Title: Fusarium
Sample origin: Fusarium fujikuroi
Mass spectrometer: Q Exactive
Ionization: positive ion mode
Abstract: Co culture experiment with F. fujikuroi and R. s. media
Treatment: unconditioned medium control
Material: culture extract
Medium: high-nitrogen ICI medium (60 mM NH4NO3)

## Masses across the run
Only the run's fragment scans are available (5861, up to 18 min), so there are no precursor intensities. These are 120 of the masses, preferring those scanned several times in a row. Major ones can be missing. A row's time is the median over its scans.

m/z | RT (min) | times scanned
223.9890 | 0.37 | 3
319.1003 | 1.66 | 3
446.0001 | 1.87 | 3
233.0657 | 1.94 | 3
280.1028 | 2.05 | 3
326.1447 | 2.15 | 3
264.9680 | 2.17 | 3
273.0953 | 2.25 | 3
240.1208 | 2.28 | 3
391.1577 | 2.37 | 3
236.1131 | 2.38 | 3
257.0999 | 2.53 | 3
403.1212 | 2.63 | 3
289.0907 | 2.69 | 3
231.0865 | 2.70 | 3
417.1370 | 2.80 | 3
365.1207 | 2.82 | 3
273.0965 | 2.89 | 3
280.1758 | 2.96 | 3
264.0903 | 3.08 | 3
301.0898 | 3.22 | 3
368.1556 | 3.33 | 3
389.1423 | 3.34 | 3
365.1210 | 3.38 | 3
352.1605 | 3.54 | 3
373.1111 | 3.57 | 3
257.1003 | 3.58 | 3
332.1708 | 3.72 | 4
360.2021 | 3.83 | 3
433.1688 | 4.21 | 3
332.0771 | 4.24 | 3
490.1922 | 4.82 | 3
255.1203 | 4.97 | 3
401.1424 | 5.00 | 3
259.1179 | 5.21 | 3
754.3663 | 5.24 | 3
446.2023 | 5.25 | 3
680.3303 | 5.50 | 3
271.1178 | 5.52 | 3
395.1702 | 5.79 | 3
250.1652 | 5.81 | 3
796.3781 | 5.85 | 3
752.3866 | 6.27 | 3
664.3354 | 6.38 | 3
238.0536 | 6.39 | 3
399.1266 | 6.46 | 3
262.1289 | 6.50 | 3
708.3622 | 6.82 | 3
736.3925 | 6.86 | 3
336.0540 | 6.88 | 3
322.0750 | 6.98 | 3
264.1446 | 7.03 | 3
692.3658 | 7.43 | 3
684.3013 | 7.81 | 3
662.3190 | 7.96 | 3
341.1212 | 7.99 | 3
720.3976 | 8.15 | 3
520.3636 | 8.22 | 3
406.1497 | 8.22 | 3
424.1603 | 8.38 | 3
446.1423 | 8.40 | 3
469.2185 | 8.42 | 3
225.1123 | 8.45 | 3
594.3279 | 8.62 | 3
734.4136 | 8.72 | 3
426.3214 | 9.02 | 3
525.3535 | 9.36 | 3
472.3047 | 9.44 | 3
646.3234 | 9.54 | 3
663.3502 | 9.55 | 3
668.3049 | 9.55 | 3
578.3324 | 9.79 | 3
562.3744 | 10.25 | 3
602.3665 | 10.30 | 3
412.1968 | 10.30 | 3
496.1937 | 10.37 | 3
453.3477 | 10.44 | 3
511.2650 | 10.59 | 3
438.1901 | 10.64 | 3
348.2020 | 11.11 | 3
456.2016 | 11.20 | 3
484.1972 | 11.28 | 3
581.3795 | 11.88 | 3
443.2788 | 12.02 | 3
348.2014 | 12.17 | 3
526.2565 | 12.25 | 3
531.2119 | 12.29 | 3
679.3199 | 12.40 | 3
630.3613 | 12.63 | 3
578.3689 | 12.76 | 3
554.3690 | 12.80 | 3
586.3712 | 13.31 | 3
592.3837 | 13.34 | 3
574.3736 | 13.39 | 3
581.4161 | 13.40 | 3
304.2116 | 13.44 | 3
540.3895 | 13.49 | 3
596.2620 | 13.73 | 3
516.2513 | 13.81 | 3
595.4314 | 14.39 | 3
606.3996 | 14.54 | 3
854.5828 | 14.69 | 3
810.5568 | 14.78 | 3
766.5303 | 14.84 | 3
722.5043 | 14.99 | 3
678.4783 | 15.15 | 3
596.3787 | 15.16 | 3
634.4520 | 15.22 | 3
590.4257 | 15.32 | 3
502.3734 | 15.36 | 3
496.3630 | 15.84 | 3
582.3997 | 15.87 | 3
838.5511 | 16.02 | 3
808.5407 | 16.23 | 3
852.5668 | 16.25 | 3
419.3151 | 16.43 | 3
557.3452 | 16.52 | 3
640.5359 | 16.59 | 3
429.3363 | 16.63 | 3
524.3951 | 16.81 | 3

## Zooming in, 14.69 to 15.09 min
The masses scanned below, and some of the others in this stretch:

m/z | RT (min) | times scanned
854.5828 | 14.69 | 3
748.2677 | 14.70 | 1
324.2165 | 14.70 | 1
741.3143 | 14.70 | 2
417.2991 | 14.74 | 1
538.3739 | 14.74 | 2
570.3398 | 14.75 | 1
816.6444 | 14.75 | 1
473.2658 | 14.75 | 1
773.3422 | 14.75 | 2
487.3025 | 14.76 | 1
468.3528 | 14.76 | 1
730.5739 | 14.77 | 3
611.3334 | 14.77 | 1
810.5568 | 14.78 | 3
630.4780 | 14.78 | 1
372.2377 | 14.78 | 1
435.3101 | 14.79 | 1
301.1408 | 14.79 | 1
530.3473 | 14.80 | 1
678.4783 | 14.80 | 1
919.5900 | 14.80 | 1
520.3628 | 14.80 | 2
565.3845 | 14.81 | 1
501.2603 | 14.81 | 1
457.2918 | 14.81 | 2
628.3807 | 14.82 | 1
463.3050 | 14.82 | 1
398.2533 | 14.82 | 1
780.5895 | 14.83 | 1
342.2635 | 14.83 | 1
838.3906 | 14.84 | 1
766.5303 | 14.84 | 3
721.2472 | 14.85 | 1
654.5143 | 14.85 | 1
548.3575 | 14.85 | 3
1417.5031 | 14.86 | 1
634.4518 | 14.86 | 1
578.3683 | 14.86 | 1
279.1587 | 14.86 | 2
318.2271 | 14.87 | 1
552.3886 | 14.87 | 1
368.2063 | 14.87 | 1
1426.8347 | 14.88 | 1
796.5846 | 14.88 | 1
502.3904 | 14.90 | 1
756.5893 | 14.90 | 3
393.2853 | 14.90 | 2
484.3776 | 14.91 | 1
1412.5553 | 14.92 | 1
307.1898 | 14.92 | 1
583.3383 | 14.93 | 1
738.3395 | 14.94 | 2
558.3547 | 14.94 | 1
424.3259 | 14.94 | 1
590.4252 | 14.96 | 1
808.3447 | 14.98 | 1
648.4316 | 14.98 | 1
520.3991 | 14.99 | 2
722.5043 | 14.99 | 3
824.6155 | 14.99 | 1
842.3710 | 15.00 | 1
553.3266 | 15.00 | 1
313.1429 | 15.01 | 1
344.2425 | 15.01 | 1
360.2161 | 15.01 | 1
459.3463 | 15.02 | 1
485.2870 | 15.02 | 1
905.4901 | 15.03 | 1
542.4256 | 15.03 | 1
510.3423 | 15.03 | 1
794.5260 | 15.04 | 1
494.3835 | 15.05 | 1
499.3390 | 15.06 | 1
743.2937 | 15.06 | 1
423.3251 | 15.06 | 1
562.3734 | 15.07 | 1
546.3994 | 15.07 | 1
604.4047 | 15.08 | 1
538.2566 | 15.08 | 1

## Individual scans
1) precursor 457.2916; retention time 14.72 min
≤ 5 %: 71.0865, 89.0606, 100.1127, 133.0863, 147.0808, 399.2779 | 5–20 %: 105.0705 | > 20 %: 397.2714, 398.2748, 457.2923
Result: Ion C26H42NaO5+, likely [M+Na]+ of C26H42O5; structure open. Confidence 0.96.
Peak assignments: 71.0865 C5H11+; 105.0705 C8H9+; 397.2714 C24H38NaO3+ (C2H4O2 lost); 457.2923 C26H42NaO5+ precursor

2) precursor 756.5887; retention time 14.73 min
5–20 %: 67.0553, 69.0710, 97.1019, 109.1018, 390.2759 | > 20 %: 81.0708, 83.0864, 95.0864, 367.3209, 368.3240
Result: Ion C43H83NO7P+, likely [M+H]+ of C43H82NO7P; structure open. Confidence 0.98. Class: Glycerophospholipids.
Peak assignments: 67.0553 C5H7+; 69.0710 C5H9+; 81.0708 C6H9+; 83.0864 C6H11+; 95.0864 C7H11+; 97.1019 C7H13+; 109.1018 C8H13+; 367.3209 C23H43O3+; 390.2759 C20H41NO4P+

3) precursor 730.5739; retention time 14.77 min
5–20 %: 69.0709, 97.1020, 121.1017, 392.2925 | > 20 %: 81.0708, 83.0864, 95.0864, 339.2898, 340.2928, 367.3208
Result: The ion is C41H81NO7P+. Confidence 1.00. Class: Glycerophospholipids.
Peak assignments: 69.0709 C5H9+; 81.0708 C6H9+; 83.0864 C6H11+; 95.0864 C7H11+; 97.1020 C7H13+; 121.1017 C9H13+; 339.2898 C21H39O3+; 367.3208 C23H43O3+; 392.2925 C20H43NO4P+

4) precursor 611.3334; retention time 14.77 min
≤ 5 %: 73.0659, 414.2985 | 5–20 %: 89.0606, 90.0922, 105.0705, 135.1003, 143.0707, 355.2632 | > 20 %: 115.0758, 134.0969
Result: By mass alone: 134.0969 C9H12N+, 115.0758 C6H11O2+, 105.0705 C8H9+, 90.0922 C4H12NO+, 89.0606 C4H9O2+.

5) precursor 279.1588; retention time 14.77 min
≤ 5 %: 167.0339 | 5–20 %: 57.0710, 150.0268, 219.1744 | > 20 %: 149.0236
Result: [M+H]+ of C16H22O4; a weak lead is Dibutyl phthalate, CCCCOC(=O)c1ccccc1C(=O)OCCCC or something close to it. Confidence 0.55. Class: Benzene and substituted derivatives.
Peak assignments: 57.0710 C4H9+; 149.0236 C8H5O3+ (C8H18O lost)

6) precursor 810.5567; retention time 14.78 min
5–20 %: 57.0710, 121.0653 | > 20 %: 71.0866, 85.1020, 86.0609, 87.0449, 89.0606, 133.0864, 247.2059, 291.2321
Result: Ion formula probably C41H80NO14+. A better scan would help confirm this. Confidence 0.89.
Peak assignments: 57.0710 C4H9+; 71.0866 C5H11+; 85.1020 C6H13+; 87.0449 C4H7O2+; 89.0606 C4H9O2+; 121.0653 C8H9O+; 133.0864 C6H13O3+; 247.2059 C17H27O+; 291.2321 C19H31O2+

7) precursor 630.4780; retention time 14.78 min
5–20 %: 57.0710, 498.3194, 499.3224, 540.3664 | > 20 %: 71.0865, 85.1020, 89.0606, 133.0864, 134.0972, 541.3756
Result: The ion is C31H68NO11+. Confidence 1.00. Class: Organooxygen compounds.
Peak assignments: 71.0865 C5H11+; 85.1020 C6H13+; 89.0606 C4H9O2+; 133.0864 C6H13O3+

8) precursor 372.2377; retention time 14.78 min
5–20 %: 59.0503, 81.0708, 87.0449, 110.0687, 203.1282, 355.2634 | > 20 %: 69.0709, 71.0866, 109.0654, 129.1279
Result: Ion C19H34NO6+, likely [M+NH4]+ of C19H30O6; structure open. Confidence 0.86.
Peak assignments: 59.0503 C3H7O+; 69.0709 C5H9+; 71.0866 C5H11+; 81.0708 C6H9+; 87.0449 C4H7O2+; 109.0654 C7H9O+; 129.1279 C8H17O+; 203.1282 C10H19O4+ (C9H15NO2 lost)

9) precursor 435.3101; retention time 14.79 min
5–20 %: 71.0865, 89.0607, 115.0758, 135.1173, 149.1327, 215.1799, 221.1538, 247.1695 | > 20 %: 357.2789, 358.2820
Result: Elutes with scan 1, and together they fit one molecule, C26H42O5, as [M+Na]+ there and [M+H]+ here. [M+H]+ of C26H42O5; a weak lead is CC(=O)OC1CCC2(C)C(CCC3C2CC(O)C2(C)C(C(C)CCC(=O)O)CCC32)C1 or something close to it. Confidence 0.51. Class: Steroids and steroid derivatives.
Structure candidates for C26H42O5 [M+H]+, most likely first: CC(=O)OC1CCC2(C)C(CCC3C2CC(O)C2(C)C(C(C)CCC(=O)O)CCC32)C1 (0.10); CC(=O)OC1CC2CC(O)CCC2(C)C2CCC3(C)C(C(C)CCC(=O)O)CCC3C12 (0.05); not listed (0.85)
Peak assignments: 71.0865 C5H11+; 115.0758 C6H11O2+; 135.1173 C10H15+; 149.1327 C11H17+; 215.1799 C16H23+; 221.1538 C14H21O2+; 247.1695 C16H23O2+ (C10H20O3 lost); 357.2789 C24H37O2+ (C2H6O3 lost)

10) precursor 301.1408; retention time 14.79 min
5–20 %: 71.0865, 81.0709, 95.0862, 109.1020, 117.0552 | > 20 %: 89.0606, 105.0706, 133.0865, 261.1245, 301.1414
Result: Elutes with scan 5, and the two masses fit one molecule, C16H22O4, as [M+H]+ there and [M+Na]+ here. Without that clue: By mass alone: 133.0865 C6H13O3+, 117.0552 C5H9O3+, 109.1020 C8H13+, 105.0706 C8H9+, 95.0862 C7H11+, 89.0606 C4H9O2+, 71.0865 C5H11+.

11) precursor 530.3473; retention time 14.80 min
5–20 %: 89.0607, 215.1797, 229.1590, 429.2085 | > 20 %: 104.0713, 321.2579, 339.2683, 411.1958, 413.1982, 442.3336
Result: Ion formula probably C31H48NO6+. Confidence 0.68.
Peak assignments: 104.0713 C4H10NO2+; 215.1797 C16H23+; 229.1590 C16H21O+; 321.2579 C24H33+; 339.2683 C24H35O+ (C7H13NO5 lost); 442.3336 C28H44NO3+ (C3H4O3 lost)

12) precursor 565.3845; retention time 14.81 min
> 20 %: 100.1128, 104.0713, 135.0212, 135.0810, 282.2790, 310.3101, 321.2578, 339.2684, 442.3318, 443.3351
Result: Ion formula probably C31H53N2O7+. Confidence 0.51.
Peak assignments: 100.1128 C6H14N+; 104.0713 C4H10NO2+; 135.0810 C9H11O+; 282.2790 C18H36NO+; 310.3101 C20H40NO+; 339.2684 C24H35O+; 442.3318 C28H44NO3+ (C3H9NO4 lost)

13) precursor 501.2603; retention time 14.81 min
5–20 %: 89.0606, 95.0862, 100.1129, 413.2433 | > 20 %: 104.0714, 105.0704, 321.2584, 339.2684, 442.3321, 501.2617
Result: By mass alone: 105.0704 C8H9+, 104.0714 C4H10NO2+, 100.1129 C6H14N+, 95.0862 C7H11+, 89.0606 C4H9O2+.

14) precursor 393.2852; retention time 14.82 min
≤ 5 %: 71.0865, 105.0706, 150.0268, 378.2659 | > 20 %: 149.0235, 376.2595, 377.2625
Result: Ion formula probably C21H37N4O3+. Confidence 0.64.
Structure candidates for C21H33N3O3 [M+NH4]+, most likely first: CC(C)(C)C(=O)Nc1cc(NC(=O)C(C)(C)C)cc(NC(=O)C(C)(C)C)c1 (0.25); not listed (0.75)
Peak assignments: 149.0235 C8H5O3+; 376.2595 C21H34N3O3+ (NH3 lost)

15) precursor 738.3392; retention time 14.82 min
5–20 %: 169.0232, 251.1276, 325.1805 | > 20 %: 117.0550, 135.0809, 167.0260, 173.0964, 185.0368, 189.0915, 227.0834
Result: By mass alone: 135.0809 C9H11O+, 117.0550 C5H9O3+.

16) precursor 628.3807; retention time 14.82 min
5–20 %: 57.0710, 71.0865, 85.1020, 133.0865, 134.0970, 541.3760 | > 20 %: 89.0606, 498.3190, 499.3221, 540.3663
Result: Ion formula probably C34H55NNaO8+. Confidence 0.81. Class: Steroids and steroid derivatives. Another ion of the same compound would help confirm this.
Peak assignments: 57.0710 C4H9+; 71.0865 C5H11+; 85.1020 C6H13+; 134.0970 C9H12N+; 498.3190 C28H45NNaO5+ (C6H10O3 lost); 540.3663 C31H51NNaO5+ (C3H4O3 lost); 541.3760 C30H53O8+ (C4H2NNa lost)

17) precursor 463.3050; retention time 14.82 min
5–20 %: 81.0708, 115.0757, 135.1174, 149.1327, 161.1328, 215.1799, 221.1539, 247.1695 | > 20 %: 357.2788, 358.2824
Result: Ion formula probably C27H43O6+. Confidence 0.65.
Peak assignments: 81.0708 C6H9+; 115.0757 C6H11O2+; 135.1174 C10H15+; 149.1327 C11H17+; 161.1328 C12H17+; 215.1799 C16H23+; 221.1539 C14H21O2+; 247.1695 C16H23O2+; 357.2788 C24H37O2+ (C3H6O4 lost)

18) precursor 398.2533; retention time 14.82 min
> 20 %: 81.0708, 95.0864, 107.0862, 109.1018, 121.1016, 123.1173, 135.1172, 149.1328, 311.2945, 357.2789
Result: Ion formula probably C21H36NO6+. Confidence 0.64.
Peak assignments: 81.0708 C6H9+; 95.0864 C7H11+; 107.0862 C8H11+; 109.1018 C8H13+; 121.1016 C9H13+; 123.1173 C9H15+; 135.1172 C10H15+; 149.1328 C11H17+

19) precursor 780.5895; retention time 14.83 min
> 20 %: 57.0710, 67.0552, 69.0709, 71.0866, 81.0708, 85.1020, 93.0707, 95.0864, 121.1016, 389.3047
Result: The ion is C45H83NO7P+. Confidence 0.96. Class: Glycerophospholipids.
Peak assignments: 57.0710 C4H9+; 67.0552 C5H7+; 69.0709 C5H9+; 71.0866 C5H11+; 81.0708 C6H9+; 85.1020 C6H13+; 93.0707 C7H9+; 95.0864 C7H11+; 121.1016 C9H13+; 389.3047 C25H41O3+

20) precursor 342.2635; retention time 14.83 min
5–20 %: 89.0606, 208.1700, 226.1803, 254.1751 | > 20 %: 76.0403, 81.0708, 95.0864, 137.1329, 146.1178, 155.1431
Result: The ion is C19H36NO4+. Confidence 0.99. Class: Carboxylic acids and derivatives.
Peak assignments: 76.0403 C2H6NO2+; 81.0708 C6H9+; 95.0864 C7H11+; 137.1329 C10H17+; 146.1178 C7H16NO2+ (C12H20O2 lost); 155.1431 C10H19O+ (C9H17NO3 lost); 208.1700 C13H22NO+ (C6H14O3 lost); 226.1803 C13H24NO2+ (C6H12O2 lost); 254.1751 C14H24NO3+ (C5H12O lost)

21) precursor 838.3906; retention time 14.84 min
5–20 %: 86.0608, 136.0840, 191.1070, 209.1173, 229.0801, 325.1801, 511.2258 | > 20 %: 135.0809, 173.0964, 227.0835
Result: By mass alone: 135.0809 C9H11O+, 86.0608 C4H8NO+.

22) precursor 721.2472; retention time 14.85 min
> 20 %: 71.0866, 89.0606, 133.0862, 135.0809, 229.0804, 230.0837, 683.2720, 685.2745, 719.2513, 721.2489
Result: Neutral losses: HCl to 685.2745. By mass alone: 135.0809 C9H11O+, 133.0862 C6H13O3+, 89.0606 C4H9O2+.

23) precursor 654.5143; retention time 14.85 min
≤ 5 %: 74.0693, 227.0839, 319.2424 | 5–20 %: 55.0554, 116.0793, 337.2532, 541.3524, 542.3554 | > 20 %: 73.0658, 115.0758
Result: Ion formula probably C34H72NO10+. This spectrum alone may not be enough to confirm it. Confidence 0.59.
Peak assignments: 73.0658 C4H9O+; 115.0758 C6H11O2+; 319.2424 C24H31+; 337.2532 C24H33O+

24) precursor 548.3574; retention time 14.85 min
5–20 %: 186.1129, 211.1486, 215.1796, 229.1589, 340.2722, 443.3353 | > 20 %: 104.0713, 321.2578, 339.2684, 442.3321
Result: Ion C31H50NO7+, likely [M+H]+ of C31H49NO7; structure open. Confidence 0.84. Class: Steroids and steroid derivatives.
Peak assignments: 104.0713 C4H10NO2+; 186.1129 C9H16NO3+; 211.1486 C16H19+; 215.1796 C16H23+; 229.1589 C16H21O+; 321.2578 C24H33+; 339.2684 C24H35O+; 442.3321 C28H44NO3+ (C3H6O4 lost)

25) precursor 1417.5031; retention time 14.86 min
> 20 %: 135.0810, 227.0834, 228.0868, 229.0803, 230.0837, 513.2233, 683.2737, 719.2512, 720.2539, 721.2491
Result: By mass alone: 135.0810 C9H11O+.

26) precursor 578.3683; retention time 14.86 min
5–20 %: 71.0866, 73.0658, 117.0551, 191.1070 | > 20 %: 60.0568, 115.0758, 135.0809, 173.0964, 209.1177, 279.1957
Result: Ion formula probably C32H52NO8+. Another ion of the same compound would help confirm this. Confidence 0.70.
Peak assignments: 71.0866 C5H11+; 73.0658 C4H9O+; 115.0758 C6H11O2+; 117.0551 C5H9O3+; 135.0809 C9H11O+; 173.0964 C12H13O+; 191.1070 C12H15O2+; 209.1177 C12H17O3+; 279.1957 C17H27O3+

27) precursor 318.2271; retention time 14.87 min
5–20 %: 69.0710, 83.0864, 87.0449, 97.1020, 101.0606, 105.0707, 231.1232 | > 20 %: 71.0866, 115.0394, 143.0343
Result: Ion formula probably C16H32NO5+. Confidence 0.57.
Peak assignments: 69.0710 C5H9+; 71.0866 C5H11+; 83.0864 C6H11+; 87.0449 C4H7O2+; 97.1020 C7H13+; 101.0606 C5H9O2+; 105.0707 C8H9+; 115.0394 C5H7O3+; 143.0343 C6H7O4+; 231.1232 C11H19O5+ (C5H13N lost)

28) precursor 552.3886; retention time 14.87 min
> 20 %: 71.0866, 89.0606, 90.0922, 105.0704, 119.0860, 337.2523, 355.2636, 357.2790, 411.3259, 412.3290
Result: Ion formula probably C31H54NO7+. This spectrum alone may not be enough to confirm it. Confidence 0.69.
Peak assignments: 71.0866 C5H11+; 90.0922 C4H12NO+; 105.0704 C8H9+; 119.0860 C9H11+; 357.2790 C24H37O2+ (C7H17NO5 lost); 411.3259 C28H43O2+

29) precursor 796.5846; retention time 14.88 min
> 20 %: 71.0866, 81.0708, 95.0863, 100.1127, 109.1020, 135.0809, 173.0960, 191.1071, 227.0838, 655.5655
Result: Lipid: PE 40:4 (C45H82NO8P, [M+H]+). Sum composition; the individual chains are not resolved.
Peak assignments: 71.0866 C5H11+; 81.0708 C6H9+; 95.0863 C7H11+; 100.1127 C6H14N+; 109.1020 C8H13+; 135.0809 C9H11O+; 173.0960 C12H13O+; 191.1071 C12H15O2+; 227.0838 C11H16O3P+; 655.5655 C43H75O4+ (C2H8NO4P lost)

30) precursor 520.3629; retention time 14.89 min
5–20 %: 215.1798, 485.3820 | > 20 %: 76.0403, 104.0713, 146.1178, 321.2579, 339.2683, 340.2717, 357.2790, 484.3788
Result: Ion formula probably C30H50NO6+. Confidence 0.75. Class: Steroids and steroid derivatives.
Peak assignments: 215.1798 C16H23+; 339.2683 C24H35O+ (C6H15NO5 lost); 357.2790 C24H37O2+ (C6H13NO4 lost)

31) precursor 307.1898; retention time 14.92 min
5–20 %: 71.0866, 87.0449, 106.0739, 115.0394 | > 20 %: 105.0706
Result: Ion C18H27O4+, likely [M+H]+ of C18H26O4; structure open. Confidence 1.00.
Peak assignments: 71.0866 C5H11+; 87.0449 C4H7O2+; 105.0706 C8H9+; 115.0394 C5H7O3+ (C13H20O lost)

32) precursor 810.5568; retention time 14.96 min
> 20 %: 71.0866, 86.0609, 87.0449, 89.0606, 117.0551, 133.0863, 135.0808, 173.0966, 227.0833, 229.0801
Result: Ion formula probably C41H80NO14+. A better scan would help confirm this. Confidence 0.73.
Peak assignments: 71.0866 C5H11+; 87.0449 C4H7O2+; 89.0606 C4H9O2+; 117.0551 C5H9O3+; 133.0863 C6H13O3+; 135.0808 C9H11O+; 173.0966 C12H13O+

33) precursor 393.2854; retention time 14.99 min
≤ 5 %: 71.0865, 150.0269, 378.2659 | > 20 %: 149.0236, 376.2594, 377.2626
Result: Ion formula probably C21H37N4O3+. Confidence 0.64.
Structure candidates for C21H33N3O3 [M+NH4]+, most likely first: CC(C)(C)C(=O)Nc1cc(NC(=O)C(C)(C)C)cc(NC(=O)C(C)(C)C)c1 (0.25); not listed (0.75)
Peak assignments: 71.0865 C5H11+; 149.0236 C8H5O3+; 376.2594 C21H34N3O3+ (NH3 lost)

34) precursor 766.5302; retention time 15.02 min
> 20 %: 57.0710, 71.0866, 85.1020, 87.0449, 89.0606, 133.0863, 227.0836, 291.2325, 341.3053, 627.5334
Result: Ion C39H76NO13+, likely [M+NH4]+ of C39H72O13; structure open. Confidence 0.74.
Structure candidates for C39H72O13 [M+NH4]+, most likely first: CCCCCCCCCc1ccc(OCCOCCOCCOCCOCCOCCOCCOCCOCCOCCOCCOCCO)cc1 (0.45); not listed (0.55)
Peak assignments: 57.0710 C4H9+; 71.0866 C5H11+; 85.1020 C6H13+; 87.0449 C4H7O2+; 89.0606 C4H9O2+; 133.0863 C6H13O3+; 291.2325 C19H31O2+; 341.3053 C21H41O3+

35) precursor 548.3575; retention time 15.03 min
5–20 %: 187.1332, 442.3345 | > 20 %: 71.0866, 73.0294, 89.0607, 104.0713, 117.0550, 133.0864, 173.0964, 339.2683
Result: Ion formula probably C31H50NO7+. Confidence 0.54.
Peak assignments: 71.0866 C5H11+; 73.0294 C3H5O2+; 104.0713 C4H10NO2+; 117.0550 C5H9O3+; 173.0964 C12H13O+; 187.1332 C10H19O3+; 339.2683 C24H35O+; 442.3345 C28H44NO3+ (C3H6O4 lost)

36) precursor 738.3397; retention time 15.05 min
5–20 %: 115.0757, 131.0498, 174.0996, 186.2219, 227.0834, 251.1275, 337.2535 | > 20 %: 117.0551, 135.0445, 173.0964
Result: By mass alone: 117.0551 C5H9O3+, 115.0757 C6H11O2+.

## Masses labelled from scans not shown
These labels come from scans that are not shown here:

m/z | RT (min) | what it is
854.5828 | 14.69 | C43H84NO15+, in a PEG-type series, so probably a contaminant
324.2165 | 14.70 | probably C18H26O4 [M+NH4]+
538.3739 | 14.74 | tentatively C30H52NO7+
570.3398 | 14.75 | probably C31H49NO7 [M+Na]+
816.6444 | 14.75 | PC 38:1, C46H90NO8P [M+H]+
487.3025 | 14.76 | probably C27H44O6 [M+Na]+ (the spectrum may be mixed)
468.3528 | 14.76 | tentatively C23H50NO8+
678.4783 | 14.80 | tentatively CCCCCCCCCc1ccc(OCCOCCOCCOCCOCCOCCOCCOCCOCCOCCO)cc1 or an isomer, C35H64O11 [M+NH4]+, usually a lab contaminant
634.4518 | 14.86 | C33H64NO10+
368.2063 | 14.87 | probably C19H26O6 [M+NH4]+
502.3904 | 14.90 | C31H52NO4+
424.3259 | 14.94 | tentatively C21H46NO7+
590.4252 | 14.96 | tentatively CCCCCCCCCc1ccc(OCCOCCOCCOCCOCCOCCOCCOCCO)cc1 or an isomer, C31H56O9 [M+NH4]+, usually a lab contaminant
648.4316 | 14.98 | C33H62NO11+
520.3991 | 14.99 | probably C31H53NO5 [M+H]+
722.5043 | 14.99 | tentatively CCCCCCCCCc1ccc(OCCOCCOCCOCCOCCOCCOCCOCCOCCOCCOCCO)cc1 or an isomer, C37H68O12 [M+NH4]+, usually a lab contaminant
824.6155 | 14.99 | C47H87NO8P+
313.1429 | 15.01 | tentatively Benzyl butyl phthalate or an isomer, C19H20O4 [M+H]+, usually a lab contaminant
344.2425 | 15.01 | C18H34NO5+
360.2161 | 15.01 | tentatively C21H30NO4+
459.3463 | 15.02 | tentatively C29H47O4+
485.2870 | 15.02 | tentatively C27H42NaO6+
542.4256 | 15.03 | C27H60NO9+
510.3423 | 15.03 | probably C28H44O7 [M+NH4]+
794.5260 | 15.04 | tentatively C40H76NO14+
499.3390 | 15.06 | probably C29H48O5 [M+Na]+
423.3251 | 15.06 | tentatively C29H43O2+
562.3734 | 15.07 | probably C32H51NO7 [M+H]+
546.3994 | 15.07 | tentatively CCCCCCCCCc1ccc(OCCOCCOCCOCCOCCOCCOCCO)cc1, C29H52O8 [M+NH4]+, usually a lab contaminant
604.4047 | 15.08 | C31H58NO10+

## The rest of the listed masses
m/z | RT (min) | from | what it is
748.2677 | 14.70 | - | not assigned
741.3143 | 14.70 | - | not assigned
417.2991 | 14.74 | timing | probably [M+H-H2O]+ of the molecule that gives 435.3101 (C26H42O5)
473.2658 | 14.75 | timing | probably [M+K]+ of the molecule that gives 435.3101 (C26H42O5)
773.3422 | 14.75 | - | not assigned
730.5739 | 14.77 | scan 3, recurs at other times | C41H81NO7P+ (perhaps background, or a peak's tail)
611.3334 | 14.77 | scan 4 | not assigned
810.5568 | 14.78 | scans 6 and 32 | tentatively C41H80NO14+, in a PEG-type series, so probably a contaminant
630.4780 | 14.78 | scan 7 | C31H68NO11+
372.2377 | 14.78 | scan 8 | probably C19H30O6 [M+NH4]+
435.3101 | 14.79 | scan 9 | tentatively CC(=O)OC1CCC2(C)C(CCC3C2CC(O)C2(C)C(C(C)CCC(=O)O)CCC32)C1 or an isomer, C26H42O5 [M+H]+
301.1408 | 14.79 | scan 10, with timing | probably [M+Na]+ of the molecule that gives 279.1587 (tentatively Dibutyl phthalate or an isomer), usually a lab contaminant
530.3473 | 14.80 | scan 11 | tentatively C31H48NO6+
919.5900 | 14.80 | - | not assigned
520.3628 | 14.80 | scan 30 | tentatively C30H50NO6+
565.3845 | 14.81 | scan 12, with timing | probably [M+NH4]+ of the molecule that gives 570.3398 (C31H49NO7)
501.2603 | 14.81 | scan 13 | not assigned
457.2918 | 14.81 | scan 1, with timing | probably [M+Na]+ of the molecule that gives 435.3101 (C26H42O5)
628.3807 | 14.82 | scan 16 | tentatively C34H55NNaO8+
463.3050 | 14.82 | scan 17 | tentatively C27H43O6+
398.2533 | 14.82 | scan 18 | tentatively C21H36NO6+
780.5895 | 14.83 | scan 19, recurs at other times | C45H83NO7P+ (perhaps background, or a peak's tail)
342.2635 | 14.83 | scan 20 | C19H36NO4+
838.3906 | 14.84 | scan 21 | not assigned
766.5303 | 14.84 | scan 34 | probably C39H72O13 [M+NH4]+, in a PEG-type series, so probably a contaminant
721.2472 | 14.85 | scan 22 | not assigned
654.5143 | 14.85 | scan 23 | tentatively C34H72NO10+
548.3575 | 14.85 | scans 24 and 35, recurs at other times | probably C31H49NO7 [M+H]+ (perhaps background, or a peak's tail)
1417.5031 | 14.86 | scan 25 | not assigned
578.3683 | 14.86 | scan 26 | tentatively C32H52NO8+
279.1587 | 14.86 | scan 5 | tentatively Dibutyl phthalate or an isomer, C16H22O4 [M+H]+, usually a lab contaminant
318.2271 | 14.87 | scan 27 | tentatively C16H32NO5+
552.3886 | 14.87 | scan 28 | tentatively C31H54NO7+
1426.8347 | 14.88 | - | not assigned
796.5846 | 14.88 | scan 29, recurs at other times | PE 40:4, C45H82NO8P [M+H]+ (perhaps background, or a peak's tail)
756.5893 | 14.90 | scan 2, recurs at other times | probably C43H82NO7P [M+H]+ (perhaps background, or a peak's tail)
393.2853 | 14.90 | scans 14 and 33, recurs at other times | tentatively C21H37N4O3+ (perhaps background, or a peak's tail)
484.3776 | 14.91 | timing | probably [M+H-2H2O]+ of the molecule that gives 520.3991 (C31H53NO5)
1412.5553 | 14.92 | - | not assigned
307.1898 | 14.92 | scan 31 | probably C18H26O4 [M+H]+
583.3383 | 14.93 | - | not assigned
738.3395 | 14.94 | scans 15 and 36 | not assigned
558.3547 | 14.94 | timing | probably [M+K]+ of the molecule that gives 520.3991 (C31H53NO5)
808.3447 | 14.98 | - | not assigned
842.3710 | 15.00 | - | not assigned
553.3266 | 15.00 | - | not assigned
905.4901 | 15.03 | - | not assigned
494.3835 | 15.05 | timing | probably [M+NH4]+ of the molecule that gives 499.3390 (C29H48O5)
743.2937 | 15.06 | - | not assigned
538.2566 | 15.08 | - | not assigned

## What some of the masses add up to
- At 14.75 min, 2 masses probably come from one molecule, C31H49NO7: 570.3398 [M+Na]+ and 565.3845 [M+NH4]+.
- At 14.79 min, 4 masses probably come from one molecule, tentatively CC(=O)OC1CCC2(C)C(CCC3C2CC(O)C2(C)C(C(C)CCC(=O)O)CCC32)C1 or an isomer (C26H42O5): 435.3101 [M+H]+, 457.2918 [M+Na]+, 473.2658 [M+K]+ and 417.2991 [M+H-H2O]+.
- At 14.86 min, 2 masses probably come from one molecule, tentatively Dibutyl phthalate or an isomer (C16H22O4), usually a lab contaminant: 279.1587 [M+H]+ and 301.1408 [M+Na]+.
- At 14.99 min, 3 masses probably come from one molecule, C31H53NO5: 520.3991 [M+H]+, 558.3547 [M+K]+ and 484.3776 [M+H-2H2O]+.
- At 15.06 min, 2 masses probably come from one molecule, C29H48O5: 499.3390 [M+Na]+ and 494.3835 [M+NH4]+.